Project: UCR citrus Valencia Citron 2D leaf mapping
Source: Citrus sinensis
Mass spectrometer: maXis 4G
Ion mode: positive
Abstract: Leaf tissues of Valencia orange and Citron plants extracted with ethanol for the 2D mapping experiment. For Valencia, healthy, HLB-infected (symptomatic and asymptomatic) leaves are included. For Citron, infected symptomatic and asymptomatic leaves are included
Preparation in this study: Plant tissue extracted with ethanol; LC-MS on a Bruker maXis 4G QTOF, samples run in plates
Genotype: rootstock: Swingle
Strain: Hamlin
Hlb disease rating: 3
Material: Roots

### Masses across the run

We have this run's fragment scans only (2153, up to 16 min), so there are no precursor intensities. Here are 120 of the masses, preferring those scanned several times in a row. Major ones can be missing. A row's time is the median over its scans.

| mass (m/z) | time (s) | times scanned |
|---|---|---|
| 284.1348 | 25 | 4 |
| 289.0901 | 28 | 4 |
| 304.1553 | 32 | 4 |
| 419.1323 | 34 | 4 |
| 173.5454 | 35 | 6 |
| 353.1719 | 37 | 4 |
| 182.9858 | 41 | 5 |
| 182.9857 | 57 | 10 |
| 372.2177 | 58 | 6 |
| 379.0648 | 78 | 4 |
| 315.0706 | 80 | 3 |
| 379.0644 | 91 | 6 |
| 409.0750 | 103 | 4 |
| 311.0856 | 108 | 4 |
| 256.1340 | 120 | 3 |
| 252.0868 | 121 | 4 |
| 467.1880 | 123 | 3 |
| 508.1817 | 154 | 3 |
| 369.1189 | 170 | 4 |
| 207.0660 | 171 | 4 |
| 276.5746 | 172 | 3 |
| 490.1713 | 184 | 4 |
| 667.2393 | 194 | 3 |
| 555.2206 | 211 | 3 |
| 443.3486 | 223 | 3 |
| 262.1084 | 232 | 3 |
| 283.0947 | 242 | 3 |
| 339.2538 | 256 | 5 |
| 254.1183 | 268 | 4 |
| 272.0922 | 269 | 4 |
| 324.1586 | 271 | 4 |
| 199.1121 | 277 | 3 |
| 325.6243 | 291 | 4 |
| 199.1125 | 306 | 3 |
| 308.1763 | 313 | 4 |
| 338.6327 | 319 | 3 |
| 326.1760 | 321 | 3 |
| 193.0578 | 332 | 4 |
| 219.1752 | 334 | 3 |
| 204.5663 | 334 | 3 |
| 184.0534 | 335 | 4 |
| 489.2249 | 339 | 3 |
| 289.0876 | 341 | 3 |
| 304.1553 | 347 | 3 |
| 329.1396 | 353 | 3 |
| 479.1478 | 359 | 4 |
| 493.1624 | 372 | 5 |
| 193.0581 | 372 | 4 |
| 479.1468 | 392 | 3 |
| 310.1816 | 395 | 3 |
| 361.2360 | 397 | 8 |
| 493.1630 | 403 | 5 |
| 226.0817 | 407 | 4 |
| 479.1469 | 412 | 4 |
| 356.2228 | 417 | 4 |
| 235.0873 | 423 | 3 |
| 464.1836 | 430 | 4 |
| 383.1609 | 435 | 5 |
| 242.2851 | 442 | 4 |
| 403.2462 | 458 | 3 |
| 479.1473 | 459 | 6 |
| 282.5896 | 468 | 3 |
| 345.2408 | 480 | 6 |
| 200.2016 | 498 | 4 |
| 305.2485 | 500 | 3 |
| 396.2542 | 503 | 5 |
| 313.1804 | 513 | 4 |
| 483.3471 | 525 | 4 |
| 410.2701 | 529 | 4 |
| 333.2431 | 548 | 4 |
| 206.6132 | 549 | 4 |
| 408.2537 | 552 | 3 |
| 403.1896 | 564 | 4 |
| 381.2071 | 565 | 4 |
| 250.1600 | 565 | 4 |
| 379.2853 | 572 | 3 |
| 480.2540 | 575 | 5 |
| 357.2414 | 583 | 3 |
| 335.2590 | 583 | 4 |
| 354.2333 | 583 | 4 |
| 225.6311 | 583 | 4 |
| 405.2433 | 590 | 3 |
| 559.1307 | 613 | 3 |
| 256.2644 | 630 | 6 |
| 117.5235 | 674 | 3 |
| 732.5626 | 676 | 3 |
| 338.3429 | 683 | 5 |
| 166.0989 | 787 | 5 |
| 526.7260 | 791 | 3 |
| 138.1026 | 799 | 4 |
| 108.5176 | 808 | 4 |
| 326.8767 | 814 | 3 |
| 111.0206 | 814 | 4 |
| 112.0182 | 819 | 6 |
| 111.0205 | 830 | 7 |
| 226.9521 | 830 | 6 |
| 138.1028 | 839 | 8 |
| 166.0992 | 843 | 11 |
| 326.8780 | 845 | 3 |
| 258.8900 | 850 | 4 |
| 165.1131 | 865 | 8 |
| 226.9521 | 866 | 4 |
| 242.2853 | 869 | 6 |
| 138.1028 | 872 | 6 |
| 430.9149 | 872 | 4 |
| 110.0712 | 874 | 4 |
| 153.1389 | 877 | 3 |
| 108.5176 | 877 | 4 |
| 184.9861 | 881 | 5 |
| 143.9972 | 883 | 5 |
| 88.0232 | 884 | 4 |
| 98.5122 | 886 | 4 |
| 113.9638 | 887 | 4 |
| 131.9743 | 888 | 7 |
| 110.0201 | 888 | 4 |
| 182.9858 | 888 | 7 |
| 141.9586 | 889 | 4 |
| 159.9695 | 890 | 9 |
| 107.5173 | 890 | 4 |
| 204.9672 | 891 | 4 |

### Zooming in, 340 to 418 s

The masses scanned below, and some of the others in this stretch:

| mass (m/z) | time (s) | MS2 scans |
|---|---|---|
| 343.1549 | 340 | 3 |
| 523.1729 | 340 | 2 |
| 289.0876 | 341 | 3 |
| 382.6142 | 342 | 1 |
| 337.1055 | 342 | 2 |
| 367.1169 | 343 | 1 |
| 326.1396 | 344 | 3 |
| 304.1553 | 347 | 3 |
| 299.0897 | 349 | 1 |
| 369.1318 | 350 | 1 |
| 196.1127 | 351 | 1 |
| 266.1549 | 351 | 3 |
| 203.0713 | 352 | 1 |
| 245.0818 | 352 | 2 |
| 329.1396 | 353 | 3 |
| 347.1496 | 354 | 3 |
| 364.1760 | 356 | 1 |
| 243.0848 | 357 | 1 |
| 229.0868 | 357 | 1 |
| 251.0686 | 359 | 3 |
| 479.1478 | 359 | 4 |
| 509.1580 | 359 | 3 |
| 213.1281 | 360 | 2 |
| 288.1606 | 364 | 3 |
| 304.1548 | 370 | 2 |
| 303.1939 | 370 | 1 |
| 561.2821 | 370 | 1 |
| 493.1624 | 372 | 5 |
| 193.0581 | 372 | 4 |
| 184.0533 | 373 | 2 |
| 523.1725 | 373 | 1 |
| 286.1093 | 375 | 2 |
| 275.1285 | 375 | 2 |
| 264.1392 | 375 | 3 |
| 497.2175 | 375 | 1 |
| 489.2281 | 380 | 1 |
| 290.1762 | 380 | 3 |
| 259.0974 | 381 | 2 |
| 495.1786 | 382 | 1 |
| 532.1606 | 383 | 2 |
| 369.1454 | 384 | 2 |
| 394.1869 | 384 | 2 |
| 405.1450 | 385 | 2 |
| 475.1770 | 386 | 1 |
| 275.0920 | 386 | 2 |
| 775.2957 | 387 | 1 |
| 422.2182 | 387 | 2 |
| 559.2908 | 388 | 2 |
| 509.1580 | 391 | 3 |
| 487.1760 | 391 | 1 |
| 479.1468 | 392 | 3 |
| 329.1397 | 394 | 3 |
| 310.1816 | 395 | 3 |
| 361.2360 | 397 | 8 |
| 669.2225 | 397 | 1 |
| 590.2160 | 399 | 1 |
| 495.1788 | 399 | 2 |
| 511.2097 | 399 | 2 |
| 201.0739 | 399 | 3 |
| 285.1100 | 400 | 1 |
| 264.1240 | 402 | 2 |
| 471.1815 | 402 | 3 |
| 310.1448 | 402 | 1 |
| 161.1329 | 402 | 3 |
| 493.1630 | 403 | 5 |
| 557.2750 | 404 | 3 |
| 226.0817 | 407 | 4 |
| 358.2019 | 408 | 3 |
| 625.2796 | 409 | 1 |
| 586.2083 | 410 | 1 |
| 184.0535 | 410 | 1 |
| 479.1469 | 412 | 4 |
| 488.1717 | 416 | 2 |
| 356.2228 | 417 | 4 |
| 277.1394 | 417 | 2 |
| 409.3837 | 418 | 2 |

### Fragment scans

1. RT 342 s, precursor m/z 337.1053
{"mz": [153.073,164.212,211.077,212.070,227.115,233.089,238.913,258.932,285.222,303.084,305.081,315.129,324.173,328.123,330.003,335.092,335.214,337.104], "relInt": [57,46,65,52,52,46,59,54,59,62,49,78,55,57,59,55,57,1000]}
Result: Composition C18H18NaO5+; not identified further. This ion alone may not settle the call.

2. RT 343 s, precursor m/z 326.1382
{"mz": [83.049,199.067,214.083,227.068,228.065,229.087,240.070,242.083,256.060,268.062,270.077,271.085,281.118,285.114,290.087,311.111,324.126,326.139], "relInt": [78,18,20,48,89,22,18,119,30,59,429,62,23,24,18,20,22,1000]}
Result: Ion C19H20NO4+, likely [M+H]+ of C19H19NO4; structure open. (p = 0.93).
Assigned peaks:
83.049: C5H7O+
229.087: C14H13O3+ (loss of C5H7NO)
242.083: C14H12NO3+ (loss of C5H8O)
256.060: C14H10NO4+ (loss of C5H10)
268.062: C15H10NO4+ (loss of C4H10)
270.077: C15H12NO4+ (loss of C4H8)
271.085: C15H13NO4+•
281.118: C18H17O3+ (loss of CH3NO)
326.139: C19H20NO4+ (precursor)
Possible structures for C19H19NO4 [M+H]+ (probability):
Glycocitrine-I, CC(C)=CCc1c(O)cc(O)c2c(=O)c3cccc(O)c3n(C)c12, p=6%
Buxifoliadine C, COc1cc2[nH]c3c(O)cccc3c(=O)c2c(O)c1CC=C(C)C, p=5%
none of these, p=89%

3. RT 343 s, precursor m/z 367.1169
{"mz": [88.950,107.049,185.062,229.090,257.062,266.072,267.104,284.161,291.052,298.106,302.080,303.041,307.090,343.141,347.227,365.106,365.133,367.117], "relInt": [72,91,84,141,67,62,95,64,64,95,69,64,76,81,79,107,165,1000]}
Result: Ion formula probably C19H20NaO6+. This scan alone may not settle the call.

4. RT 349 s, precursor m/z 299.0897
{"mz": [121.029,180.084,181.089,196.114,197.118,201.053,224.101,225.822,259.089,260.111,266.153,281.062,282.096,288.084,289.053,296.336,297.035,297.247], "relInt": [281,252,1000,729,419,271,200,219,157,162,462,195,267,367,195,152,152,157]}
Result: Ion formula probably C15H16NaO5+. This scan alone may not settle the call. Some main peaks are unassigned, so the spectrum may be mixed.

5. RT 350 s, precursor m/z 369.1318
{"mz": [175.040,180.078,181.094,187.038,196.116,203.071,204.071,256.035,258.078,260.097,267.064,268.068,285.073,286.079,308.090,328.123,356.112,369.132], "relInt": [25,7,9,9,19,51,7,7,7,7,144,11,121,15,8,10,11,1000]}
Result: Ion C19H22NaO6+, likely [M+Na]+ of C19H22O6; structure open. (p = 0.95). Likely class: Coumarins and derivatives.
Assigned peaks:
175.040: C10H7O3+
187.038: C11H7O3+
203.071: C12H11O3+
267.064: C14H12NaO4+
285.073: C14H14NaO5+ (loss of C5H8O)
369.132: C19H22NaO6+ (precursor)
Possible structures for C19H22O6 [M+Na]+ (probability):
CCC(C)C(=O)OC1c2c(ccc3ccc(=O)oc23)OC(C)(C)C1O, p=8%
CC(C)CC(=O)OC1c2c(ccc3ccc(=O)oc23)OC(C)(C)C1O, p=4%
CCC(C)C(=O)OC1C(O)c2c(ccc3ccc(=O)oc23)OC1(C)C, p=4%
none of these, p=84%

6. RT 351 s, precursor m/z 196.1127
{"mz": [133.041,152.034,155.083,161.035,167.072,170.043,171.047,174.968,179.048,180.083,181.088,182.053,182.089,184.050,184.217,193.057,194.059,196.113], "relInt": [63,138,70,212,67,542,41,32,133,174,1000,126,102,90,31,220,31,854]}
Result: Ion formula probably C14H14N+.

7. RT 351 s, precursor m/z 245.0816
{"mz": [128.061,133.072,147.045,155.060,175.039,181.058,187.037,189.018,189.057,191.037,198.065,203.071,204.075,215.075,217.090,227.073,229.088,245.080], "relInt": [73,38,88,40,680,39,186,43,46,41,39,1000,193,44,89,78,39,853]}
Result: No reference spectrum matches. Formula candidates: C14H13O4+ 0.91. Top candidate: [M+H]+ of C14H12O4. Assuming C14H13O4+: assigned product ions: 203.071 C12H11O3+, 175.039 C10H7O3+, 147.045 C9H7O2+. Neutral losses: C2H2O to 203.071.

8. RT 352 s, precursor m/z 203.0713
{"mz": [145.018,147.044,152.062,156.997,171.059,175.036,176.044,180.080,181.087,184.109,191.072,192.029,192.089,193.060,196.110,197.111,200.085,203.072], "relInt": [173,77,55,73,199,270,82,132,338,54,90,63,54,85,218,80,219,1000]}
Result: Ion formula probably C12H11O3+. This scan alone may not settle the call. Some main peaks are unassigned, so the spectrum may be mixed.

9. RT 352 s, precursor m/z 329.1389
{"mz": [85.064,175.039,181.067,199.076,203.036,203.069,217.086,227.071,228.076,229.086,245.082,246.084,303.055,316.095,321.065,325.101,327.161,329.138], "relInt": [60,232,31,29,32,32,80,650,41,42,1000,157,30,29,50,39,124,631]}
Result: Ion C19H21O5+, likely [M+H]+ of C19H20O5; structure open. This scan alone may not settle the call. (p = 0.78).
Assigned peaks:
85.064: C5H9O+
175.039: C10H7O3+
217.086: C13H13O3+
227.071: C14H11O3+
229.086: C14H13O3+
245.082: C14H13O4+ (loss of C5H8O)
329.138: C19H21O5+ (precursor)

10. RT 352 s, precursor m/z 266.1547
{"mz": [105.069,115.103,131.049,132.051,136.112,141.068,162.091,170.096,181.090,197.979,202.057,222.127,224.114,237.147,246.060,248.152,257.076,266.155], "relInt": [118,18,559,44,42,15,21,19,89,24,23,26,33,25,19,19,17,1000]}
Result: Composition C18H20NO+; not identified further. This scan alone may not settle the call. (p = 0.96).
Assigned peaks:
131.049: C9H7O+
136.112: C9H14N+
222.127: C16H16N+ (loss of C2H4O)
266.155: C18H20NO+ (precursor)

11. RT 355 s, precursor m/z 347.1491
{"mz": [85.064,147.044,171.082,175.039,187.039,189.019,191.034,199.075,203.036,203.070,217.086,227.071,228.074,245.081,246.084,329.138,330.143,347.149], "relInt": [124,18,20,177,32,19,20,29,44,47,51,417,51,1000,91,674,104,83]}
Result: Comes out with scan 5, and the two masses fit one molecule, C19H22O6, as [M+Na]+ there and [M+H]+ here. The ion is then C19H23O6+.
Assigned peaks:
175.039: C10H7O3+
203.070: C12H11O3+
217.086: C13H13O3+
227.071: C14H11O3+
245.081: C14H13O4+
347.149: C19H23O6+ (precursor)
Possible structures for C19H22O6 [M+H]+ (probability):
CC(C)CC(=O)OC1C(O)c2c(ccc3ccc(=O)oc23)OC1(C)C, p=47%
CCC(C)C(=O)OC1C(O)c2c(ccc3ccc(=O)oc23)OC1(C)C, p=8%
CC(C)CC(=O)OC1c2c(ccc3ccc(=O)oc23)OC(C)(C)C1O, p=3%
none of these, p=42%

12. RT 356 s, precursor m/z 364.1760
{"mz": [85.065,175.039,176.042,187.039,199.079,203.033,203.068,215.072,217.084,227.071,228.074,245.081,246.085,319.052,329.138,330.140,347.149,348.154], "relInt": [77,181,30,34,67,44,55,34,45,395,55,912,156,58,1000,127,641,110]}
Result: Composition C19H26NO6+; not identified further.

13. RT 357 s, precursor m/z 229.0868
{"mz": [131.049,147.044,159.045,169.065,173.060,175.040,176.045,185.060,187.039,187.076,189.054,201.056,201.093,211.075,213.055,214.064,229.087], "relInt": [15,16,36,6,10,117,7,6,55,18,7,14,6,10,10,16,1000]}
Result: Ion C14H13O3+, likely [M+H]+ of C14H12O3; structure open.

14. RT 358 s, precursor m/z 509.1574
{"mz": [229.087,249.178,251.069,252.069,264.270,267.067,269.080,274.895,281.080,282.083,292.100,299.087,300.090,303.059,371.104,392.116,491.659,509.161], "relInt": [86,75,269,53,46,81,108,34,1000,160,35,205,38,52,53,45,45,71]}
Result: Ion formula probably C29H26NaO7+. This scan alone may not settle the call.

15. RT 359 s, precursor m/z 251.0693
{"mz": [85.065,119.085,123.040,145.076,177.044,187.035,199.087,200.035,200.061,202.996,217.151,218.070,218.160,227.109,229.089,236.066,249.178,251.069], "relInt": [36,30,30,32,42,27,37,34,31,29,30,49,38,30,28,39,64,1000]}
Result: Ion formula probably C14H12NaO3+. This ion alone may not settle the call.

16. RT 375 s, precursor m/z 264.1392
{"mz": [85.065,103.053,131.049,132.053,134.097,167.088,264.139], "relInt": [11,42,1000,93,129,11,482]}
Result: Composition C18H18NO+; not identified further. (p = 0.97).
Assigned peaks:
131.049: C9H7O+
134.097: C9H12N+
264.139: C18H18NO+ (precursor)

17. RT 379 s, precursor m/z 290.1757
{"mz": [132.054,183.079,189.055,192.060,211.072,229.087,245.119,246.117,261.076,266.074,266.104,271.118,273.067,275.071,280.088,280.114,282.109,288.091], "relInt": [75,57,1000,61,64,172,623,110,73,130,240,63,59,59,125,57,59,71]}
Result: Composition C17H24NO3+; not identified further. (p = 0.98).
Assigned peaks:
189.055: C11H9O3+
245.119: C15H17O3+ (loss of C2H7N)

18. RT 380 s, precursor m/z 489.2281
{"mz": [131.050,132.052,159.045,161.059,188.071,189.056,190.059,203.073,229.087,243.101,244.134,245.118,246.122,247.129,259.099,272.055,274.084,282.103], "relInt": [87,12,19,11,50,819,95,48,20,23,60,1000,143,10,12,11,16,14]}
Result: Composition C30H33O6+; not identified further. (p = 0.96).
Assigned peaks:
131.050: C9H7O+
189.056: C11H9O3+
245.118: C15H17O3+

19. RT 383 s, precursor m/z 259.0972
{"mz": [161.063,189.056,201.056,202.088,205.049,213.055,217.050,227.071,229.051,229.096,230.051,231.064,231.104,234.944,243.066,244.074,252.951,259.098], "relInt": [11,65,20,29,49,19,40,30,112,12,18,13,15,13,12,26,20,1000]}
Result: Composition C15H15O4+; not identified further. May be an in-source fragment. (p = 1.00).
Assigned peaks:
189.056: C11H9O3+ (loss of C4H6O)
201.056: C12H9O3+ (loss of C3H6O)
205.049: C11H9O4+ (loss of C4H6)
213.055: C13H9O3+ (loss of C2H6O)
217.050: C12H9O4+ (loss of C3H6)
227.071: C14H11O3+ (loss of CH4O)
229.051: C13H9O4+ (loss of C2H6)
243.066: C14H11O4+ (loss of CH4)
244.074: C14H12O4+•
259.098: C15H15O4+ (precursor)

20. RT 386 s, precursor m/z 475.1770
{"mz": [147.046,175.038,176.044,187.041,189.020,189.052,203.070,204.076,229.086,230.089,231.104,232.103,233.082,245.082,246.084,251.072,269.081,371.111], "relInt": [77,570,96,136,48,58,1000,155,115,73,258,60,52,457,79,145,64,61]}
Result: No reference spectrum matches. No confident formula.

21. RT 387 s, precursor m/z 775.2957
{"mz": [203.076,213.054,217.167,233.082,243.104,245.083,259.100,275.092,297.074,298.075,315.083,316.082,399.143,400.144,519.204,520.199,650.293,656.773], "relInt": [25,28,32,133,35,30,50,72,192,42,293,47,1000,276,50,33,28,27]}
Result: Composition C40H48NaO14+; not identified further. (p = 0.92). Likely class: Coumarins and derivatives.
Assigned peaks:
233.082: C13H13O4+
275.092: C15H15O5+
297.074: C15H14NaO5+
399.143: C20H24NaO7+
519.204: C30H31O8+

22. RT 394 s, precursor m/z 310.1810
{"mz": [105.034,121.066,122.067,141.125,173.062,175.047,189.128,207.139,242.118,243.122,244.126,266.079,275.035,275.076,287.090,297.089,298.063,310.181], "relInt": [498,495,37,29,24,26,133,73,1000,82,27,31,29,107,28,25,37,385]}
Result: Composition C20H24NO2+; not identified further. (p = 1.00). Likely class: Benzene and substituted derivatives.
Assigned peaks:
105.034: C7H5O+
121.066: C8H9O+
189.128: C13H17O+
207.139: C13H19O2+
242.118: C15H16NO2+ (loss of C5H8)
310.181: C20H24NO2+ (precursor)

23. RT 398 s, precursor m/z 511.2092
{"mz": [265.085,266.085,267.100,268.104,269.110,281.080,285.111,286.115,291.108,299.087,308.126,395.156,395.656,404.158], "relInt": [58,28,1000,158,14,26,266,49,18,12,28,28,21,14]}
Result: Ion formula probably C30H32NaO6+. (p = 0.67).
Assigned peaks:
267.100: C15H16NaO3+
285.111: C15H18NaO4+

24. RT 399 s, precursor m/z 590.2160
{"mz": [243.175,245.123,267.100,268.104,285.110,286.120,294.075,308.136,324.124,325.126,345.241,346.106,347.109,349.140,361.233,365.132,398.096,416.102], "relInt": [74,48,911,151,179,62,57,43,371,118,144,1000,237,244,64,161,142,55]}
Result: Ion formula probably C34H33NNaO7+. (p = 0.65).
Assigned peaks:
243.175: C17H23O+
267.100: C15H16NaO3+
285.110: C15H18NaO4+
286.120: C18H17NNaO+
294.075: C15H13NNaO4+
324.124: C19H18NO4+
346.106: C19H17NNaO4+

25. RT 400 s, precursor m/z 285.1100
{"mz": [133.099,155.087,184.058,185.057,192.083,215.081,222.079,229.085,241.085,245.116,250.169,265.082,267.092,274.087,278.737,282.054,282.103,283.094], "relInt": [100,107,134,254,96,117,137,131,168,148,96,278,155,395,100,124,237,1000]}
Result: Ion formula probably C15H18NaO4+. This scan alone may not settle the call.

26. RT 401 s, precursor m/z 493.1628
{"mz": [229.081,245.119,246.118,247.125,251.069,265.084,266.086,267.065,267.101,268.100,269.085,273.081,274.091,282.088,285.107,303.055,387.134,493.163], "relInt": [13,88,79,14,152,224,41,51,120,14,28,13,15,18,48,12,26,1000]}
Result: Ion formula probably C29H26NaO6+. This scan alone may not settle the call.

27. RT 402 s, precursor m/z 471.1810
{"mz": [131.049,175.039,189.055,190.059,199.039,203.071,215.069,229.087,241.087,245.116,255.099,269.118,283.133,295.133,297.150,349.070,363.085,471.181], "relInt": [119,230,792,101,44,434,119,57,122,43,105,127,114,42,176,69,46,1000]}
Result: Ion C29H27O6+, likely [M+H]+ of C29H26O6; structure open. (p = 0.93). Likely class: Coumarins and derivatives.
Assigned peaks:
131.049: C9H7O+
175.039: C10H7O3+
189.055: C11H9O3+
199.039: C12H7O3+
203.071: C12H11O3+
229.087: C14H13O3+
241.087: C15H13O3+
269.118: C17H17O3+
283.133: C18H19O3+
295.133: C19H19O3+
471.181: C29H27O6+ (precursor)

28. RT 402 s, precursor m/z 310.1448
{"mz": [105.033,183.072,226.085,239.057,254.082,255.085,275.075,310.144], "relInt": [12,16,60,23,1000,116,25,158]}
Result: Composition C19H20NO3+; not identified further. This scan alone may not settle the call. (p = 0.95).
Assigned peaks:
254.082: C15H12NO3+ (loss of C4H8)
310.144: C19H20NO3+ (precursor)

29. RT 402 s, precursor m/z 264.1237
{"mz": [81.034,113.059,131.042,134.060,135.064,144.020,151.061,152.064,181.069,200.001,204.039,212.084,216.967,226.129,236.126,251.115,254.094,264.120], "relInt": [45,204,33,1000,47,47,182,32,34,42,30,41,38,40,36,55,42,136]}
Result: Ion C14H18NO4+, likely [M+H]+ of C14H17NO4; structure open. This scan alone may not settle the call. (p = 0.75).
Assigned peaks:
81.034: C5H5O+
134.060: C8H8NO+

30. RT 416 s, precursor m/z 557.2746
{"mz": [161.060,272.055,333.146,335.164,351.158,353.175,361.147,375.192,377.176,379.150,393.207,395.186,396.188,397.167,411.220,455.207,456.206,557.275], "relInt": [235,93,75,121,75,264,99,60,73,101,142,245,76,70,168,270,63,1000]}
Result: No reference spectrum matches. No confident formula.

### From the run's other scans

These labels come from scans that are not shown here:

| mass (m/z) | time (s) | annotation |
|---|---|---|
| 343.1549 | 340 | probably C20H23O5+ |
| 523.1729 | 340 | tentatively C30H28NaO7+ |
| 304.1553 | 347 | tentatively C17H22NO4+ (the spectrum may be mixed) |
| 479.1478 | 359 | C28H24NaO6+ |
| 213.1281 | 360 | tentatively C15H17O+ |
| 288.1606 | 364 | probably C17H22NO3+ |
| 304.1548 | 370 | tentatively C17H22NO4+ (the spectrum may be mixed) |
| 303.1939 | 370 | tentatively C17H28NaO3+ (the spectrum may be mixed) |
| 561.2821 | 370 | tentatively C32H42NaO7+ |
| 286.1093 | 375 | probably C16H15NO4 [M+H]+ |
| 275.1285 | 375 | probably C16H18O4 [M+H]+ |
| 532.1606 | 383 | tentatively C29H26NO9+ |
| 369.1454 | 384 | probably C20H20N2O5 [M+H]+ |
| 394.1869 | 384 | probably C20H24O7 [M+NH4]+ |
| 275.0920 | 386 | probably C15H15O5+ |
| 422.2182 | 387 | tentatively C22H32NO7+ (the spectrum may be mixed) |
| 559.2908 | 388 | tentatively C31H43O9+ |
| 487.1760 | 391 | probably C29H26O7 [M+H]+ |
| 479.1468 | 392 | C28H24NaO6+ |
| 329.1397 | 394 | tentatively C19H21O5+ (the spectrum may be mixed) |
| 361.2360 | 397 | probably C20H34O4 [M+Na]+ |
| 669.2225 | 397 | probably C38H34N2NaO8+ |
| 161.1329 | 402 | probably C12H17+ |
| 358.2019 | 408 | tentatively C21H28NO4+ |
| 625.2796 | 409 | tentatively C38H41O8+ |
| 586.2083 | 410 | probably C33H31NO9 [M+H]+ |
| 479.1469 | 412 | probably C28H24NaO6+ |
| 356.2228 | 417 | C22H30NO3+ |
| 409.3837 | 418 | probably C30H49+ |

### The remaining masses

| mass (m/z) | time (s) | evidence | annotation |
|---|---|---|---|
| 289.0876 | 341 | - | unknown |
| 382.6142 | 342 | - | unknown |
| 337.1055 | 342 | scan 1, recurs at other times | probably C18H18NaO5+ (perhaps background, or a peak's tail) |
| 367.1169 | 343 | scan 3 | tentatively C19H20NaO6+ |
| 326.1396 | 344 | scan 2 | probably C19H19NO4 [M+H]+ |
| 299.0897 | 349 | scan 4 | tentatively C15H16NaO5+ (the spectrum may be mixed) |
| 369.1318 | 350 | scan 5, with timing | probably [M+Na]+ of the molecule that gives 347.1496 (C19H22O6) |
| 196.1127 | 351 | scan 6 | tentatively C14H14N+ |
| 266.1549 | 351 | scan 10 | probably C18H20NO+ |
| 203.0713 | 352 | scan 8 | tentatively C12H11O3+ (the spectrum may be mixed) |
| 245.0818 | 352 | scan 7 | unknown |
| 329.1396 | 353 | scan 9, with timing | probably [M+H-H2O]+ of the molecule that gives 347.1496 (C19H22O6) |
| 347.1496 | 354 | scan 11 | probably C19H22O6 [M+H]+ |
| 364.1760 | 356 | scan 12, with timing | probably [M+NH4]+ of the molecule that gives 347.1496 (C19H22O6) |
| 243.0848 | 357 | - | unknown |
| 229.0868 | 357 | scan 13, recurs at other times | probably C14H12O3 [M+H]+ (perhaps background, or a peak's tail) |
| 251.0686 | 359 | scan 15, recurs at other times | tentatively C14H12NaO3+ (perhaps background, or a peak's tail) |
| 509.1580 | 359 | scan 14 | tentatively C29H26NaO7+ |
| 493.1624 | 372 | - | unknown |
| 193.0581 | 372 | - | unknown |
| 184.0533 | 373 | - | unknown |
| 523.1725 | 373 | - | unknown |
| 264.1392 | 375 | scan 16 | C18H18NO+ |
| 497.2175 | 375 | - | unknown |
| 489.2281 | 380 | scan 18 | C30H33O6+ |
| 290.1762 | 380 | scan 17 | C17H24NO3+ |
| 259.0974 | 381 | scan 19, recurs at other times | C15H15O4+ (perhaps background, or a peak's tail) |
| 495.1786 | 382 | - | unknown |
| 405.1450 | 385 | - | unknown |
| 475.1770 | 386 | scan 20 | unknown |
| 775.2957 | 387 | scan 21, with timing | probably [2M+Na]+ of the molecule that gives 394.1869 (C20H24O7) |
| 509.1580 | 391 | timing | probably [M+Na]+ of the molecule that gives 487.1760 (C29H26O7) |
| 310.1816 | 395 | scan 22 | C20H24NO2+ |
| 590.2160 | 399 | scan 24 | tentatively C34H33NNaO7+ |
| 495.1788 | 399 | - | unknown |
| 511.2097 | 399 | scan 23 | tentatively C30H32NaO6+ |
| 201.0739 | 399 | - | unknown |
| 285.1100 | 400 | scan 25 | tentatively C15H18NaO4+ |
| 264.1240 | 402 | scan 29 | probably C14H17NO4 [M+H]+ |
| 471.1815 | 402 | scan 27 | probably C29H26O6 [M+H]+ |
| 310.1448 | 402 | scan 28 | probably C19H20NO3+ |
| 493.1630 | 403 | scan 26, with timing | probably [M+Na]+ of the molecule that gives 471.1815 (C29H26O6) |
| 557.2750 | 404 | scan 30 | unknown |
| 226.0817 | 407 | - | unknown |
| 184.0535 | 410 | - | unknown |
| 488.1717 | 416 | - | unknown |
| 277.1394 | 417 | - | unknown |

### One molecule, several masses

- At 354 s, 4 masses probably come from one molecule, C19H22O6: 347.1496 [M+H]+, 369.1318 [M+Na]+, 364.1760 [M+NH4]+ and 329.1396 [M+H-H2O]+.
- At 384 s, 2 masses probably come from one molecule, C20H24O7: 394.1869 [M+NH4]+ and 775.2957 [2M+Na]+.
- At 391 s, 2 masses probably come from one molecule, C29H26O7: 487.1760 [M+H]+ and 509.1580 [M+Na]+.
- At 402 s, 2 masses probably come from one molecule, C29H26O6: 471.1815 [M+H]+ and 493.1630 [M+Na]+.